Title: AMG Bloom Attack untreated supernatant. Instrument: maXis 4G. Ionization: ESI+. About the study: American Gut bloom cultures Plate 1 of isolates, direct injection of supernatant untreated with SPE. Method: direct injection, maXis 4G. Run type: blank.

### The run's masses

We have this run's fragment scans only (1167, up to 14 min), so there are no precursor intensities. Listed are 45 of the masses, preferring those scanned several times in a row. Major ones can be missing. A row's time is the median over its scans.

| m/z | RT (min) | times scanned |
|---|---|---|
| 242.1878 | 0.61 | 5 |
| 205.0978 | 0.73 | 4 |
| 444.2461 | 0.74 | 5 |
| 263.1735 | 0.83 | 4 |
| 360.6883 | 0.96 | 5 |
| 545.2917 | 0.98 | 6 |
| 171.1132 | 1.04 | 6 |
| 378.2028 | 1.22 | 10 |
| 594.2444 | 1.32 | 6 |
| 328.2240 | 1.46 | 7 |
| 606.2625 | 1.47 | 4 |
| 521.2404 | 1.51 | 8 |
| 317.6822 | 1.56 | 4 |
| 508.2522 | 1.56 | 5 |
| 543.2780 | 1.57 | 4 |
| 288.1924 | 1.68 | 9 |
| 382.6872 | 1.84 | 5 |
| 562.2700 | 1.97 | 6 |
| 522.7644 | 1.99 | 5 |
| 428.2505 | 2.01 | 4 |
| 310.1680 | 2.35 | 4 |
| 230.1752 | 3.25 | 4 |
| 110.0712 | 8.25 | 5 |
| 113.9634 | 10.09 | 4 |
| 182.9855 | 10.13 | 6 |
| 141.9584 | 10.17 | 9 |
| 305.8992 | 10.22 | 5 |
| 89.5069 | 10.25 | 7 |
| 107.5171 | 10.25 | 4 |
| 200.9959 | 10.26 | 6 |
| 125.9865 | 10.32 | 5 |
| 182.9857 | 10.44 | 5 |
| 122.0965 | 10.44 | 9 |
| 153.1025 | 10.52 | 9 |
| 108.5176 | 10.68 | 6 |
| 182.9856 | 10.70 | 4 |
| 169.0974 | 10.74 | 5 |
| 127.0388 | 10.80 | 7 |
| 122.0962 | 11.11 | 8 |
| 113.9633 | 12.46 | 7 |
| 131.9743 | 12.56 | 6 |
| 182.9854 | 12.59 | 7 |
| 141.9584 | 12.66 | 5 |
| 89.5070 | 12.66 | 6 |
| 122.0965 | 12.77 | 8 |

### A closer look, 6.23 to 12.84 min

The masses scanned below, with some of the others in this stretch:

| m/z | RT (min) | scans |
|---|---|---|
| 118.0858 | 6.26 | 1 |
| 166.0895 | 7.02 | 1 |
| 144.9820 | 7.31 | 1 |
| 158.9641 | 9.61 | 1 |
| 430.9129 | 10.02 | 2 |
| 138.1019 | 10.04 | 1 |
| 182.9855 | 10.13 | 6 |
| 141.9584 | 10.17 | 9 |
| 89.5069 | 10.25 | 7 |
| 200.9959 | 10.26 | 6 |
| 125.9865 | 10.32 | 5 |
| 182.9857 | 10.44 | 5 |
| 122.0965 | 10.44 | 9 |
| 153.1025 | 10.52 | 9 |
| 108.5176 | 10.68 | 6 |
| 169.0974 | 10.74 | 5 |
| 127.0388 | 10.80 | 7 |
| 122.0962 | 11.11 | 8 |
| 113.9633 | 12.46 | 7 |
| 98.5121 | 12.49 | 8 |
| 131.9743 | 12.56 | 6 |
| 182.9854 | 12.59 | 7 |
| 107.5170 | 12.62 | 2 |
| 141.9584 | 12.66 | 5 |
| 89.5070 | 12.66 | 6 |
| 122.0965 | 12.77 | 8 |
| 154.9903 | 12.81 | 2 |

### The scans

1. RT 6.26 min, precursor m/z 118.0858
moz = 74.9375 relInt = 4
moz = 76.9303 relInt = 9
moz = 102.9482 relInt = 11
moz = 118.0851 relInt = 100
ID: The ion is C5H12NO2+. A better scan would help confirm this.

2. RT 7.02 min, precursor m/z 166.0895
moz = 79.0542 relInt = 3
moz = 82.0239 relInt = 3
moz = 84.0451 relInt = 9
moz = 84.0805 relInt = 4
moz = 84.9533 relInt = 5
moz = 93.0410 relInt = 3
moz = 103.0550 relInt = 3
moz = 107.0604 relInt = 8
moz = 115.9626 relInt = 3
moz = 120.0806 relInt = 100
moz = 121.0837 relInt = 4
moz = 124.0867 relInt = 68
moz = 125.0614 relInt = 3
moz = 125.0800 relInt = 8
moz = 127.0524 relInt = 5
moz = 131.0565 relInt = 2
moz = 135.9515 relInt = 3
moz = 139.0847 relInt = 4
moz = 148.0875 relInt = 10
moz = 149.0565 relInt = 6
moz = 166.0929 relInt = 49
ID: Not annotated.

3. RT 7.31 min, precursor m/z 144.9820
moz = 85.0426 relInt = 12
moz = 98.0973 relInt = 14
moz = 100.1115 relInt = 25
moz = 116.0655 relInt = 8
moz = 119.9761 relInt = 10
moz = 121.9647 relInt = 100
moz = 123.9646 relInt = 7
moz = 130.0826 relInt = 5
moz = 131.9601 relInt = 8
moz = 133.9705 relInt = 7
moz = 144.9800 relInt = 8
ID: Best ion formula, uncertain: C2H7ClO3P+. Some main peaks are unassigned, so the spectrum may be mixed.

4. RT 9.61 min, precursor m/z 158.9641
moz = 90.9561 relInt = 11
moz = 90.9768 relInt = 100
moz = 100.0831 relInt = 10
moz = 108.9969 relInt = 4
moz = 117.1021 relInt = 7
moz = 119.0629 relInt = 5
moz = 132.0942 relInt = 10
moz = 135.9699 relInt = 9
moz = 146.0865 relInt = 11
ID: Likely salt cluster ion. A better scan would help confirm this. Confidence 0.94.

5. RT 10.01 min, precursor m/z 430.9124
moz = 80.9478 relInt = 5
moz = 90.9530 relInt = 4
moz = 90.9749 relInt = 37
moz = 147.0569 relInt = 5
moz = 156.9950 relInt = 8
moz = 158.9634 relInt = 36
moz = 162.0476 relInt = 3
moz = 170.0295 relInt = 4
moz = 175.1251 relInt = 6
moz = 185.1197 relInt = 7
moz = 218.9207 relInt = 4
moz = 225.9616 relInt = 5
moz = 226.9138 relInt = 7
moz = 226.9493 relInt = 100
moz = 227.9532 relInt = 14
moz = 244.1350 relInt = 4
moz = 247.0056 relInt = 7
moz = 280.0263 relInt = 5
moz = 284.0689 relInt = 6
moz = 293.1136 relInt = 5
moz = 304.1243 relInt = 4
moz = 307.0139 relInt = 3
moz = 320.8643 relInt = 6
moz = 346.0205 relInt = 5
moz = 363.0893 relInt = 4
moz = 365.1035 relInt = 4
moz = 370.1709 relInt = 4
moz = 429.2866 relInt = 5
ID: Likely salt cluster ion. A better scan would help confirm this. Confidence 0.74.

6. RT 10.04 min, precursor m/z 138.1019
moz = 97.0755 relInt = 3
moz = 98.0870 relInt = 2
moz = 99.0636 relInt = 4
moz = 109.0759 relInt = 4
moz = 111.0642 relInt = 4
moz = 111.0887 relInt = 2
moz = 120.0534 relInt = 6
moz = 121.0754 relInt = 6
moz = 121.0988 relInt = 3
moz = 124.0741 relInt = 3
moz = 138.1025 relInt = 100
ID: The ion is C7H12N3+. A better scan would help confirm this.

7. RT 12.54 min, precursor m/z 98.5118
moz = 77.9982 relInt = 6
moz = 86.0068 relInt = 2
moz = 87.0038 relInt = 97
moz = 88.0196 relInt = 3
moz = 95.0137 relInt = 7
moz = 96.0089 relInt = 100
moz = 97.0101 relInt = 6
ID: No annotation.

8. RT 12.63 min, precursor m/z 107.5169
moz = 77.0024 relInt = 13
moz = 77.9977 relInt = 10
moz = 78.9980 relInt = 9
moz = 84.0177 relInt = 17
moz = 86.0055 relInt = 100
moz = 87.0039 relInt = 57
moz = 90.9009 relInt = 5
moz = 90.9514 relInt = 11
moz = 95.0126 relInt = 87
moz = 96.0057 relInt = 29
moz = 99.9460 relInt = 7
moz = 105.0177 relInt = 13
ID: No confident match or formula.

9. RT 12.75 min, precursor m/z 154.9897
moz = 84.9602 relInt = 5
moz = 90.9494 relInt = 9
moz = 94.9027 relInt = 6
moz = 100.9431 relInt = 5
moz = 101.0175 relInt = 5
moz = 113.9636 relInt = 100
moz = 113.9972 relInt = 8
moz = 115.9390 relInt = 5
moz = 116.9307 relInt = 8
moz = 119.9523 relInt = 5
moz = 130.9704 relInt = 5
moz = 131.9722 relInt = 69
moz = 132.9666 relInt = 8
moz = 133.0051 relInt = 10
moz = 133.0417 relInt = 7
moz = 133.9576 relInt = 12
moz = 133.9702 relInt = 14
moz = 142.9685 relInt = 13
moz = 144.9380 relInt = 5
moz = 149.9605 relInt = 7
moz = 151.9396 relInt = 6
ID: Likely inorganic or metal-containing ion. Confidence 0.80.

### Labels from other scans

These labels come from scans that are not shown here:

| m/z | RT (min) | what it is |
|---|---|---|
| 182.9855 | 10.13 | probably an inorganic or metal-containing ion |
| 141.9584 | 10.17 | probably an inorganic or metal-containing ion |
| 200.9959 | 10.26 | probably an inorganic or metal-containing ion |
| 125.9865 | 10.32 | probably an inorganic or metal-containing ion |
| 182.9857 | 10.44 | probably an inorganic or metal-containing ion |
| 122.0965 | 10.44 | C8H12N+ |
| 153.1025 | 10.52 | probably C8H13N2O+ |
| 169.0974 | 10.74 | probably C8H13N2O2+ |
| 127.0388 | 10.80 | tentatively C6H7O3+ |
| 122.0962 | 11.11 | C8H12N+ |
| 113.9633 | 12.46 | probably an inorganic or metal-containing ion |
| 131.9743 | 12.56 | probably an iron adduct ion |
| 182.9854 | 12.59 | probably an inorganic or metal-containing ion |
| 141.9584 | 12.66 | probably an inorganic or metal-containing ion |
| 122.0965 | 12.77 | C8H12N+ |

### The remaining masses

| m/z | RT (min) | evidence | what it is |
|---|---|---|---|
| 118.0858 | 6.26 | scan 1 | probably C5H12NO2+ |
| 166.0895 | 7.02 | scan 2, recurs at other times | unassigned (perhaps background, or a peak's tail) |
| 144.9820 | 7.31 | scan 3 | tentatively C2H7ClO3P+ (the spectrum may be mixed) |
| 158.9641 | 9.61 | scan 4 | probably a salt cluster ion |
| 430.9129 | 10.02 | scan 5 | probably a salt cluster ion |
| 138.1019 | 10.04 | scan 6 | probably C7H12N3+ |
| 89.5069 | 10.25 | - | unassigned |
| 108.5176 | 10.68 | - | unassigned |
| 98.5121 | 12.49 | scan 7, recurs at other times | unassigned (perhaps background, or a peak's tail) |
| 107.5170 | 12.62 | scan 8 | unassigned |
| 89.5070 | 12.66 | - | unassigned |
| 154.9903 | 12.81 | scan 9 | probably an inorganic or metal-containing ion |